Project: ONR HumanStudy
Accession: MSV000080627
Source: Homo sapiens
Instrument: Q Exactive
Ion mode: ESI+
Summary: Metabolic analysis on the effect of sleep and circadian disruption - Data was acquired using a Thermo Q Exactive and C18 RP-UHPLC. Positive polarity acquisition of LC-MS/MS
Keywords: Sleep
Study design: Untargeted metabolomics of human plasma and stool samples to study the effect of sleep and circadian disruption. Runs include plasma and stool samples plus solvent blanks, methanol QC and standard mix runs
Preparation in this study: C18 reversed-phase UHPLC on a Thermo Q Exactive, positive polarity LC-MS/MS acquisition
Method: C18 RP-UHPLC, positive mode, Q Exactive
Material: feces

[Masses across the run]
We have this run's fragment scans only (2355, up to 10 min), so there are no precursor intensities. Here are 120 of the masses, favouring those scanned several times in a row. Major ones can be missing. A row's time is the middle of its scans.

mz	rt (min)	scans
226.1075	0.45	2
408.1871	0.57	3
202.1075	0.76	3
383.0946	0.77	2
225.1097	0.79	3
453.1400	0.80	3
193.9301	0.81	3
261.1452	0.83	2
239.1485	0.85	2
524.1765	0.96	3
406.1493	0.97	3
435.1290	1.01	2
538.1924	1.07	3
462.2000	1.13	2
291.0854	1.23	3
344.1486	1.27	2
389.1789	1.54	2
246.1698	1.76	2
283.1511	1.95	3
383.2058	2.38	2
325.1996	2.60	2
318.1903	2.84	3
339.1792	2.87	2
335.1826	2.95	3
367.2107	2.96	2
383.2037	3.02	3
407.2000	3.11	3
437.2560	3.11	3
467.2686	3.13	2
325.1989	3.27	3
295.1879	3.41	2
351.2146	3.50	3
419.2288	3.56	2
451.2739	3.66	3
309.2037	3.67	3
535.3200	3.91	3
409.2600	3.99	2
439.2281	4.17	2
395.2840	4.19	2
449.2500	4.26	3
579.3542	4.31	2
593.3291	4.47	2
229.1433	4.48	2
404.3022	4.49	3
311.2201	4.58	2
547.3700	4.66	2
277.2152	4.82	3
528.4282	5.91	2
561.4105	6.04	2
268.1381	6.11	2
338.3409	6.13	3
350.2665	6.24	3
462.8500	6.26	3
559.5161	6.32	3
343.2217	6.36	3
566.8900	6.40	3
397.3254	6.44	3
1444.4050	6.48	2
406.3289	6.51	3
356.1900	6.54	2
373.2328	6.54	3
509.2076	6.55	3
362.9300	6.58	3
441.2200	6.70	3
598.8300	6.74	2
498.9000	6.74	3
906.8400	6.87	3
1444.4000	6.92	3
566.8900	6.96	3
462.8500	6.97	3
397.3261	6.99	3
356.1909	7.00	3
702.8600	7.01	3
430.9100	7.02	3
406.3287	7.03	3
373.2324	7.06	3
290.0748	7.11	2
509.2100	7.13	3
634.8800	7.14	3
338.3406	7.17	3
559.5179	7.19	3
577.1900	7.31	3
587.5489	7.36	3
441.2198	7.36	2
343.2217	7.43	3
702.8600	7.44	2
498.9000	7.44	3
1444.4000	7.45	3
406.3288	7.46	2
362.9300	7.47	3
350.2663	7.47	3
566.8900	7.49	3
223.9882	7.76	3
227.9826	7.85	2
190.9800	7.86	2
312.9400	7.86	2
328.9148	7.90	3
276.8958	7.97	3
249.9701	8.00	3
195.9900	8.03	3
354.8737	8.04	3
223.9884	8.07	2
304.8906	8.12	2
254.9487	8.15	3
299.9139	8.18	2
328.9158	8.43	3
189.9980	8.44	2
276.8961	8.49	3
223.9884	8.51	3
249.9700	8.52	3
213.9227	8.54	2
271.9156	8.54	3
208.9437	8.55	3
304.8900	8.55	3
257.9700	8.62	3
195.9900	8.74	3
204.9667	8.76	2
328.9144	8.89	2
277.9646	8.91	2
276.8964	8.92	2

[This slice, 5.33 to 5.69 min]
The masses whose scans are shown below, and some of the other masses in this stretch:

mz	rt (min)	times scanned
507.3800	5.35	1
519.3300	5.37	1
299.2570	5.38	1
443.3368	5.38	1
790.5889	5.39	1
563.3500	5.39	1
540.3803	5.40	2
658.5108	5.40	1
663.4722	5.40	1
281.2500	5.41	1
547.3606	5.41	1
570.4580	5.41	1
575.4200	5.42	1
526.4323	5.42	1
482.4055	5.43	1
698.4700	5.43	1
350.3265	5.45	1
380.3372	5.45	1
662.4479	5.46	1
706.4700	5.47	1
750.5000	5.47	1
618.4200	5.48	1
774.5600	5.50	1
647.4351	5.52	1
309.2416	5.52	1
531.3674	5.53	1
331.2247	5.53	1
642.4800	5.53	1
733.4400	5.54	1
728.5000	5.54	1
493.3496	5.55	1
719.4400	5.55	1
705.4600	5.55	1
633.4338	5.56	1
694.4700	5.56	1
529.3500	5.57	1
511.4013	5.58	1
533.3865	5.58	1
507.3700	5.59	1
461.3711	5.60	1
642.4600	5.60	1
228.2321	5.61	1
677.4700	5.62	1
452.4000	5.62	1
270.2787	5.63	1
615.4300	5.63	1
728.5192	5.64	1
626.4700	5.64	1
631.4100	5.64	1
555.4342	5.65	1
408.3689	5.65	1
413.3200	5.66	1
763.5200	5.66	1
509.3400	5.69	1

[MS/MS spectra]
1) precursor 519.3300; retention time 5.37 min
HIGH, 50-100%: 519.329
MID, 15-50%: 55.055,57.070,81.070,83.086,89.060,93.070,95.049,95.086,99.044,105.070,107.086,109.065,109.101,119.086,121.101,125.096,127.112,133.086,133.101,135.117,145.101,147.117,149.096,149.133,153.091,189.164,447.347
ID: Ion formula probably C30H47O7+. The call may need more than this one scan. Estimated probability 0.64.
Peak formulas, by exact mass: 55.055 C4H7+ | 57.070 C4H9+ | 81.070 C6H9+ | 83.086 C6H11+ | 93.070 C7H9+ | 95.049 C6H7O+ | 95.086 C7H11+ | 99.044 C5H7O2+ | 105.070 C8H9+ | 107.086 C8H11+ | 109.065 C7H9O+ | 109.101 C8H13+ | 119.086 C9H11+ | 121.101 C9H13+ | 127.112 C8H15O+ | 133.101 C10H13+ | 135.117 C10H15+ | 145.101 C11H13+ | 147.117 C11H15+ | 149.096 C10H13O+ | 149.133 C11H17+ | 153.091 C9H13O2+ | 189.164 C14H21+ | 447.347 C28H47O4+ (C2O3 lost) | 519.329 C30H47O7+ precursor

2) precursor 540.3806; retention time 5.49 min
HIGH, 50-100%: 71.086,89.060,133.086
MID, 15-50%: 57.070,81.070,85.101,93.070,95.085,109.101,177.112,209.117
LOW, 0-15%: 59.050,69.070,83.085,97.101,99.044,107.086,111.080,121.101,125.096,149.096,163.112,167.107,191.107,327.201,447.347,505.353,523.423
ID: Low-mass fragments fit 121.101 C9H13+, 109.101 C8H13+, 107.086 C8H11+, 97.101 C7H13+, 95.085 C7H11+, 93.070 C7H9+, 89.060 C4H9O2+, 85.101 C6H13+, 83.085 C6H11+, 81.070 C6H9+, 71.086 C5H11+, 69.070 C5H9+, 59.050 C3H7O+, 57.070 C4H9+.

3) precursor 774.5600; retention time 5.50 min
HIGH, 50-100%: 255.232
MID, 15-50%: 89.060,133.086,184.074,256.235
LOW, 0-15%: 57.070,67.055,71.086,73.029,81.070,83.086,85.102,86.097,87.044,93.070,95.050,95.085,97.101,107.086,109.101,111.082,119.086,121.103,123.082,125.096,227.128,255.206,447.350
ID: Low-mass fragments fit 119.086 C9H11+, 111.082 C7H11O+, 109.101 C8H13+, 107.086 C8H11+, 97.101 C7H13+, 95.085 C7H11+, 95.050 C6H7O+, 93.070 C7H9+, 89.060 C4H9O2+, 87.044 C4H7O2+, 86.097 C5H12N+, 85.102 C6H13+, 83.086 C6H11+, 81.070 C6H9+, 73.029 C3H5O2+, 71.086 C5H11+, 67.055 C5H7+, 57.070 C4H9+.

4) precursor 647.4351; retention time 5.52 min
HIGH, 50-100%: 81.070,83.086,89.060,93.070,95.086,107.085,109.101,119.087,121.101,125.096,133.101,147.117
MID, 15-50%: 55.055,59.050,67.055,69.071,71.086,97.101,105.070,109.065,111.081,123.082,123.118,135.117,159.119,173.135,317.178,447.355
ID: Likely formula C32H64O11 ([M+Na]+, ion C32H64NaO11+). Another ion of the same compound would help confirm this. Estimated probability 0.83.
Peak formulas, by exact mass: 55.055 C4H7+ | 59.050 C3H7O+ | 67.055 C5H7+ | 69.071 C5H9+ | 71.086 C5H11+ | 81.070 C6H9+ | 83.086 C6H11+ | 89.060 C4H9O2+ | 93.070 C7H9+ | 95.086 C7H11+ | 97.101 C7H13+ | 105.070 C8H9+ | 107.085 C8H11+ | 109.065 C7H9O+ | 109.101 C8H13+ | 111.081 C7H11O+ | 121.101 C9H13+ | 133.101 C10H13+ | 135.117 C10H15+ | 147.117 C11H15+

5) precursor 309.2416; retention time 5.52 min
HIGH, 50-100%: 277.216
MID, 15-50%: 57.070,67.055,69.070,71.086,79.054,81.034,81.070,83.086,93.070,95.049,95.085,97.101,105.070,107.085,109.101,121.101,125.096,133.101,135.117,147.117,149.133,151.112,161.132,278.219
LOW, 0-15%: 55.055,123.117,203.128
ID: Likely the lipid FA 18:3;O methyl ester (C19H32O3, [M+H]+). Estimated probability 0.75.
Peak formulas, by exact mass: 55.055 C4H7+ | 57.070 C4H9+ | 67.055 C5H7+ | 69.070 C5H9+ | 71.086 C5H11+ | 79.054 C6H7+ | 81.034 C5H5O+ | 81.070 C6H9+ | 83.086 C6H11+ | 93.070 C7H9+ | 95.049 C6H7O+ | 95.085 C7H11+ | 97.101 C7H13+ | 105.070 C8H9+ | 107.085 C8H11+ | 109.101 C8H13+ | 121.101 C9H13+ (C10H20O3 lost) | 123.117 C9H15+ (C10H18O3 lost) | 133.101 C10H13+ (C9H20O3 lost) | 135.117 C10H15+ (C9H18O3 lost) | 147.117 C11H15+ (C8H18O3 lost) | 149.133 C11H17+ (C8H16O3 lost) | 151.112 C10H15O+ (C9H18O2 lost) | 161.132 C12H17+ (C7H16O3 lost) | 277.216 C18H29O2+ (CH4O lost)

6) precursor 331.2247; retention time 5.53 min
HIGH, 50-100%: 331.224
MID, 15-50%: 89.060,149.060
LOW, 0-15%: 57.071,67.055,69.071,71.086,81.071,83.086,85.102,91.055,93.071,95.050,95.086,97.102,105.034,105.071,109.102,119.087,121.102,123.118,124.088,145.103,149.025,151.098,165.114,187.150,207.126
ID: Comes out with scan 5, and together they fit one molecule, C19H32O3, as [M+H]+ there and [M+Na]+ here. Going by this scan only: Low-mass fragments fit 121.102 C9H13+, 119.087 C9H11+, 109.102 C8H13+, 105.071 C8H9+, 97.102 C7H13+, 95.086 C7H11+, 93.071 C7H9+, 91.055 C7H7+, 89.060 C4H9O2+, 85.102 C6H13+, 83.086 C6H11+, 81.071 C6H9+, 71.086 C5H11+, 69.071 C5H9+, 67.055 C5H7+, 57.071 C4H9+.

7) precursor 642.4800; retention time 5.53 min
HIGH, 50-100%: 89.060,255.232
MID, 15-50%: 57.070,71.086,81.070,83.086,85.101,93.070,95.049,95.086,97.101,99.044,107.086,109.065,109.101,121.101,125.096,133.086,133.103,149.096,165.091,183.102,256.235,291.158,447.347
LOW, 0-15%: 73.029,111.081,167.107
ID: Comes out with scan 4, and the two masses fit one molecule, C32H64O11, as [M+Na]+ there and [M+NH4]+ here. [M+NH4]+ of C32H64O11; a weak lead is CCCCCCCCCCCCCC(=O)OCCOCCOCCOCCOCCOCCOCCOCCOCCO or something close to it. Estimated probability 0.52.
Peak formulas, by exact mass: 57.070 C4H9+ | 71.086 C5H11+ | 73.029 C3H5O2+ | 81.070 C6H9+ | 83.086 C6H11+ | 85.101 C6H13+ | 89.060 C4H9O2+ | 93.070 C7H9+ | 95.049 C6H7O+ | 95.086 C7H11+ | 97.101 C7H13+ | 99.044 C5H7O2+ | 107.086 C8H11+ | 109.065 C7H9O+ | 109.101 C8H13+ | 111.081 C7H11O+ | 121.101 C9H13+ | 133.086 C6H13O3+ | 149.096 C10H13O+ | 165.091 C10H13O2+ | 167.107 C10H15O2+ | 183.102 C10H15O3+ | 255.232 C16H31O2+ | 291.158 C17H23O4+

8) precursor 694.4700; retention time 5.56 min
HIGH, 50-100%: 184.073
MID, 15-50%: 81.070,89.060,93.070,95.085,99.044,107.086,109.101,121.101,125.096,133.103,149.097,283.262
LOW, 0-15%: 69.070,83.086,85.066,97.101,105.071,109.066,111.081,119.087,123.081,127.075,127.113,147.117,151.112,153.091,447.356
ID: Low-mass fragments fit 147.117 C11H15+, 121.101 C9H13+, 109.101 C8H13+, 109.066 C7H9O+, 107.086 C8H11+, 105.071 C8H9+, 97.101 C7H13+, 95.085 C7H11+, 93.070 C7H9+, 89.060 C4H9O2+, 85.066 C5H9O+, 83.086 C6H11+, 81.070 C6H9+, 69.070 C5H9+.

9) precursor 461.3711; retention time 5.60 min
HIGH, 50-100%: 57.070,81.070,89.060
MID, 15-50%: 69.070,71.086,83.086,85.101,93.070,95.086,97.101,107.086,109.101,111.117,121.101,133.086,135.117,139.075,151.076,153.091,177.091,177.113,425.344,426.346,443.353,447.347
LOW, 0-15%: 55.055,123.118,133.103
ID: Low-mass fragments fit 135.117 C10H15+, 121.101 C9H13+, 111.117 C8H15+, 109.101 C8H13+, 107.086 C8H11+, 97.101 C7H13+, 95.086 C7H11+, 93.070 C7H9+, 89.060 C4H9O2+, 85.101 C6H13+, 83.086 C6H11+, 81.070 C6H9+, 71.086 C5H11+, 69.070 C5H9+, 57.070 C4H9+, 55.055 C4H7+.

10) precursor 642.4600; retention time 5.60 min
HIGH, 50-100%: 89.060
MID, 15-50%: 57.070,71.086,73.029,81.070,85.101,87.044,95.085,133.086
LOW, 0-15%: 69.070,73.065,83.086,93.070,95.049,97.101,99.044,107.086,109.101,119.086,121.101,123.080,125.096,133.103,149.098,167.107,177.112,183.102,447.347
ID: Formula candidates: C35H64NO9+ 0.17. Low-mass fragments fit 121.101 C9H13+, 119.086 C9H11+, 109.101 C8H13+, 107.086 C8H11+, 97.101 C7H13+, 95.085 C7H11+, 93.070 C7H9+, 89.060 C4H9O2+, 87.044 C4H7O2+, 85.101 C6H13+, 83.086 C6H11+, 81.070 C6H9+, 73.029 C3H5O2+, 71.086 C5H11+, 69.070 C5H9+, 57.070 C4H9+.

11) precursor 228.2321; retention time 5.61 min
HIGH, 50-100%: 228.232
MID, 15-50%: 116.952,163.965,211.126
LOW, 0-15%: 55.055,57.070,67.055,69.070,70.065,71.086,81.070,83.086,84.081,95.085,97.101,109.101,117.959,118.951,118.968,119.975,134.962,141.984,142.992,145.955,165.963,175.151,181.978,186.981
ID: Likely formula C14H29NO ([M+H]+, ion C14H30NO+).

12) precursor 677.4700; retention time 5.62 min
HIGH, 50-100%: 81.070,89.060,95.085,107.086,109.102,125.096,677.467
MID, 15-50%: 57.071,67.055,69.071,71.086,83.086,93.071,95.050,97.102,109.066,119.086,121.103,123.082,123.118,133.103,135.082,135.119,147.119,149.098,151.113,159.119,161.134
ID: Low-mass fragments fit 123.118 C9H15+, 119.086 C9H11+, 109.102 C8H13+, 109.066 C7H9O+, 107.086 C8H11+, 97.102 C7H13+, 95.085 C7H11+, 95.050 C6H7O+, 93.071 C7H9+, 89.060 C4H9O2+, 83.086 C6H11+, 81.070 C6H9+, 71.086 C5H11+, 69.071 C5H9+, 67.055 C5H7+, 57.071 C4H9+.

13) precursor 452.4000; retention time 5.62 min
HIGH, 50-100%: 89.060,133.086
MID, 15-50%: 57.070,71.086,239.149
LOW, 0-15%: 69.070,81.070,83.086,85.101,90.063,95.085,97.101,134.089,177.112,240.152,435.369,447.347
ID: Low-mass fragments fit 95.085 C7H11+, 89.060 C4H9O2+, 85.101 C6H13+, 83.086 C6H11+, 71.086 C5H11+, 69.070 C5H9+, 57.070 C4H9+.

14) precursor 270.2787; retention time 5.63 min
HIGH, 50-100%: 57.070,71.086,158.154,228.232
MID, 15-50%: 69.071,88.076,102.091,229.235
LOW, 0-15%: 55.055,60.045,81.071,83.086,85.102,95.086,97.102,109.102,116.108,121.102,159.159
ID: Formula candidates: C17H36NO+ 0.75. Top candidate: [M+H]+ of C17H35NO. Under C17H36NO+: assigned product ions: 228.232 C14H30NO+, 158.154 C9H20NO+, 121.102 C9H13+, 116.108 C6H14NO+, 109.102 C8H13+, 102.091 C5H12NO+, 97.102 C7H13+, 95.086 C7H11+, 88.076 C4H10NO+, 85.102 C6H13+, 83.086 C6H11+, 81.071 C6H9+, 71.086 C5H11+, 69.071 C5H9+, 60.045 C2H6NO+, 57.070 C4H9+, 55.055 C4H7+. Losses from the precursor: C3H6 to 228.232.

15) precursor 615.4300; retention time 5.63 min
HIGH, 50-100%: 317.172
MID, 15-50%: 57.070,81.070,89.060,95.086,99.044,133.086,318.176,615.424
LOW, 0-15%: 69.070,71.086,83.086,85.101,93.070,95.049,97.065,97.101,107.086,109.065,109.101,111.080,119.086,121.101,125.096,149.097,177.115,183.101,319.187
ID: Low-mass fragments fit 121.101 C9H13+, 119.086 C9H11+, 109.101 C8H13+, 107.086 C8H11+, 97.101 C7H13+, 95.086 C7H11+, 93.070 C7H9+, 89.060 C4H9O2+, 85.101 C6H13+, 83.086 C6H11+, 81.070 C6H9+, 71.086 C5H11+, 69.070 C5H9+, 57.070 C4H9+.

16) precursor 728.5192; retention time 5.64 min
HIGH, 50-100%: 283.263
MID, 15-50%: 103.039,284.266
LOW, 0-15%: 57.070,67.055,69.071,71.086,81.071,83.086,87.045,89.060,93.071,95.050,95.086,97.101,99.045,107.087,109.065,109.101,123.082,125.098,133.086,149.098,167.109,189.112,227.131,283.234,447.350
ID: A weak lead: PC 30:0, C38H76NO8P, [M+Na]+. Another ion of the same compound would help confirm this. Estimated probability 0.69.
Peak formulas, by exact mass: 57.070 C4H9+ | 67.055 C5H7+ | 69.071 C5H9+ | 71.086 C5H11+ | 81.071 C6H9+ | 83.086 C6H11+ | 87.045 C4H7O2+ | 93.071 C7H9+ | 95.050 C6H7O+ | 95.086 C7H11+ | 97.101 C7H13+ | 99.045 C5H7O2+ | 103.039 C4H7O3+ | 107.087 C8H11+ | 109.065 C7H9O+ | 109.101 C8H13+ | 189.112 C9H17O4+ | 283.263 C18H35O2+

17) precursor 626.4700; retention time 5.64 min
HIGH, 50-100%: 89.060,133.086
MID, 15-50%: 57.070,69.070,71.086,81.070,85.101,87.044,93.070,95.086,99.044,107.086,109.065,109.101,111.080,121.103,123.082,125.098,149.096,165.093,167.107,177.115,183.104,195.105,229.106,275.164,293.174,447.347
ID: Low-mass fragments fit 109.101 C8H13+, 107.086 C8H11+, 95.086 C7H11+, 93.070 C7H9+, 89.060 C4H9O2+, 87.044 C4H7O2+, 85.101 C6H13+, 81.070 C6H9+, 71.086 C5H11+, 69.070 C5H9+, 57.070 C4H9+.

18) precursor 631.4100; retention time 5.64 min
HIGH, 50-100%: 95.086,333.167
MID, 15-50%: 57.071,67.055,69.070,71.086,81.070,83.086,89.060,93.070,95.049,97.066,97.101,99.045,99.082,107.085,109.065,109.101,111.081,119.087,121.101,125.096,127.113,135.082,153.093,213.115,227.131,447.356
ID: Low-mass fragments fit 121.101 C9H13+, 119.087 C9H11+, 109.101 C8H13+, 107.085 C8H11+, 99.082 C6H11O+, 99.045 C5H7O2+, 97.101 C7H13+, 97.066 C6H9O+, 95.086 C7H11+, 93.070 C7H9+, 89.060 C4H9O2+, 83.086 C6H11+, 81.070 C6H9+, 71.086 C5H11+, 69.070 C5H9+, 67.055 C5H7+, 57.071 C4H9+.

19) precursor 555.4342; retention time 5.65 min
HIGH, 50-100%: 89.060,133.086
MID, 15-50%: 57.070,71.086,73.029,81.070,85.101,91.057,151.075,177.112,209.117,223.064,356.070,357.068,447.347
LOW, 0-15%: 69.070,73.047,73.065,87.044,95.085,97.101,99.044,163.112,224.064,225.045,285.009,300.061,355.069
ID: Low-mass fragments fit 97.101 C7H13+, 95.085 C7H11+, 89.060 C4H9O2+, 87.044 C4H7O2+, 85.101 C6H13+, 81.070 C6H9+, 73.029 C3H5O2+, 71.086 C5H11+, 69.070 C5H9+, 57.070 C4H9+.

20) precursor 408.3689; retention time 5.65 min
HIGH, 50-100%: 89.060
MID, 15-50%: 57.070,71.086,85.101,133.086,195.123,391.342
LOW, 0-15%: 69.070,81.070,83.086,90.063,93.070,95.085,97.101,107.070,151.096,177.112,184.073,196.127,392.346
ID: [M+NH4]+ of C22H46O5; a weak lead is 2-[2-[2-(2-tetradecoxyethoxy)ethoxy]ethoxy]ethanol, CCCCCCCCCCCCCCOCCOCCOCCOCCO or something close to it. Estimated probability 0.69.
Peak formulas, by exact mass: 57.070 C4H9+ | 69.070 C5H9+ | 71.086 C5H11+ | 81.070 C6H9+ | 83.086 C6H11+ | 85.101 C6H13+ | 93.070 C7H9+ | 95.085 C7H11+ | 97.101 C7H13+ | 107.070 C4H11O3+ | 151.096 C6H15O4+ | 195.123 C8H19O5+ | 391.342 C22H47O5+ (NH3 lost)

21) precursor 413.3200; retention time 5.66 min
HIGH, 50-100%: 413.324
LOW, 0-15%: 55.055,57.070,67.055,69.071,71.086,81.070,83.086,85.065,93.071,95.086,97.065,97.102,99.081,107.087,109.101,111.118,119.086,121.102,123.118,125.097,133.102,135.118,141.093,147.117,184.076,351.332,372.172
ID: Formula candidates: C23H45N2O2S+ 0.10. Low-mass fragments fit 147.117 C11H15+, 135.118 C10H15+, 133.102 C10H13+, 123.118 C9H15+, 121.102 C9H13+, 119.086 C9H11+, 111.118 C8H15+, 109.101 C8H13+, 107.087 C8H11+, 97.102 C7H13+, 95.086 C7H11+, 93.071 C7H9+, 83.086 C6H11+, 81.070 C6H9+, 71.086 C5H11+, 69.071 C5H9+, 67.055 C5H7+, 57.070 C4H9+, 55.055 C4H7+.

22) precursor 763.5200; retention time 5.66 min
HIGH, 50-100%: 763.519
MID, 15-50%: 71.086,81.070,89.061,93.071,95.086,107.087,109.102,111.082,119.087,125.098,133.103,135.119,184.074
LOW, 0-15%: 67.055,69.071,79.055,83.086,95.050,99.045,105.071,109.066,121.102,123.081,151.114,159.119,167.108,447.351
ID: Low-mass fragments fit 121.102 C9H13+, 111.082 C7H11O+, 109.102 C8H13+, 109.066 C7H9O+, 107.087 C8H11+, 105.071 C8H9+, 99.045 C5H7O2+, 95.086 C7H11+, 93.071 C7H9+, 89.061 C4H9O2+, 83.086 C6H11+, 81.070 C6H9+, 79.055 C6H7+, 71.086 C5H11+, 69.071 C5H9+, 67.055 C5H7+.

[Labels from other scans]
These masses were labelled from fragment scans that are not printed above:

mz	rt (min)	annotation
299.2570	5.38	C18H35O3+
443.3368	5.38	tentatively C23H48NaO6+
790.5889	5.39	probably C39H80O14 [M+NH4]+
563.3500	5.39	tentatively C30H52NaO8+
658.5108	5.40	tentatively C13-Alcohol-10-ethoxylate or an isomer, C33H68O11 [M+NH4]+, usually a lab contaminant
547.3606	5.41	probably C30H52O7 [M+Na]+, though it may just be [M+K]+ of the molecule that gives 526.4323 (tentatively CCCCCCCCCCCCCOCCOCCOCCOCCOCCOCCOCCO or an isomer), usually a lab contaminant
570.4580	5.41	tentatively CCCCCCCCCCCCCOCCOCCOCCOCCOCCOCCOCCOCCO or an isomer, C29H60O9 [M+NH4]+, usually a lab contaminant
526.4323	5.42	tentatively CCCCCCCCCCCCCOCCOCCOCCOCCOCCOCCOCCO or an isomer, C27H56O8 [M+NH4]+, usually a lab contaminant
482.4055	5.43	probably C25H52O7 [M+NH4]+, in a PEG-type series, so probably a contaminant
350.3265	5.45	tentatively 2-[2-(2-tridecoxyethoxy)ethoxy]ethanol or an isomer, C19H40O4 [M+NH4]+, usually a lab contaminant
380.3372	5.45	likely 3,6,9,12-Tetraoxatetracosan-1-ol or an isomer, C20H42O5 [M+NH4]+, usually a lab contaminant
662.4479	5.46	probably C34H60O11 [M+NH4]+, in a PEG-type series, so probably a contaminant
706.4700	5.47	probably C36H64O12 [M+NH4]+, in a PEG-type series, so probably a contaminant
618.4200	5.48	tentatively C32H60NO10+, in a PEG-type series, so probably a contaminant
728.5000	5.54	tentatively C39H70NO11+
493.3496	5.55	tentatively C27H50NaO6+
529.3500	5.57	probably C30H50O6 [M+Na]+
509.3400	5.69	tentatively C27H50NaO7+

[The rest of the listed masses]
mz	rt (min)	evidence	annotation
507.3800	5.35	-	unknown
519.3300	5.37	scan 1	tentatively C30H47O7+
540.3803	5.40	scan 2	unknown
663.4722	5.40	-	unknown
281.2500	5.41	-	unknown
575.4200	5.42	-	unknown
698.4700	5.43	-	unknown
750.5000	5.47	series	likely an ethoxylated polymer, in a series with steps of C2H4O
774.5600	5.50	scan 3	unknown
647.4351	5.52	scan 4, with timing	probably [M+Na]+ of the molecule that gives 642.4800 (C32H64O11), usually a lab contaminant
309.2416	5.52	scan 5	likely FA 18:3;O methyl ester, C19H32O3 [M+H]+
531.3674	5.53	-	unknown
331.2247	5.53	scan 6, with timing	probably [M+Na]+ of the molecule that gives 309.2416 (likely FA 18:3;O methyl ester)
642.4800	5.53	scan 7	tentatively CCCCCCCCCCCCCC(=O)OCCOCCOCCOCCOCCOCCOCCOCCOCCO or an isomer, C32H64O11 [M+NH4]+, usually a lab contaminant
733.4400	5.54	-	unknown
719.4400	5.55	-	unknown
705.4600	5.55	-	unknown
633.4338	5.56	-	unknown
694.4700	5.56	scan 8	unknown
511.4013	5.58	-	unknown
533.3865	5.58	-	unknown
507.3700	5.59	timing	probably [M+H]+ of the molecule that gives 529.3500 (C30H50O6)
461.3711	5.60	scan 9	unknown
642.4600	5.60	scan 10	unknown
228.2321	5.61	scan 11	probably C14H29NO [M+H]+
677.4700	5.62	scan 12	unknown
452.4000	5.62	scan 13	unknown
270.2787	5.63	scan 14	unknown
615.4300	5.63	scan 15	unknown
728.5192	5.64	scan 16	tentatively PC 30:0, C38H76NO8P [M+Na]+
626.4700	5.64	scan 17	unknown
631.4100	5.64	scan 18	unknown
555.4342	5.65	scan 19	unknown
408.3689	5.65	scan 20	tentatively 2-[2-[2-(2-tetradecoxyethoxy)ethoxy]ethoxy]ethanol or an isomer, C22H46O5 [M+NH4]+, usually a lab contaminant
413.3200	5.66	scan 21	unknown
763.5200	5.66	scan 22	unknown

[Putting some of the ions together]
- At 5.52 min, 2 masses probably come from one molecule, likely FA 18:3;O methyl ester (C19H32O3): 309.2416 [M+H]+ and 331.2247 [M+Na]+.
- At 5.53 min, 2 masses probably come from one molecule, tentatively CCCCCCCCCCCCCC(=O)OCCOCCOCCOCCOCCOCCOCCOCCOCCO or an isomer (C32H64O11), usually a lab contaminant: 642.4800 [M+NH4]+ and 647.4351 [M+Na]+.
- At 5.57 min, 2 masses probably come from one molecule, C30H50O6: 529.3500 [M+Na]+ and 507.3700 [M+H]+.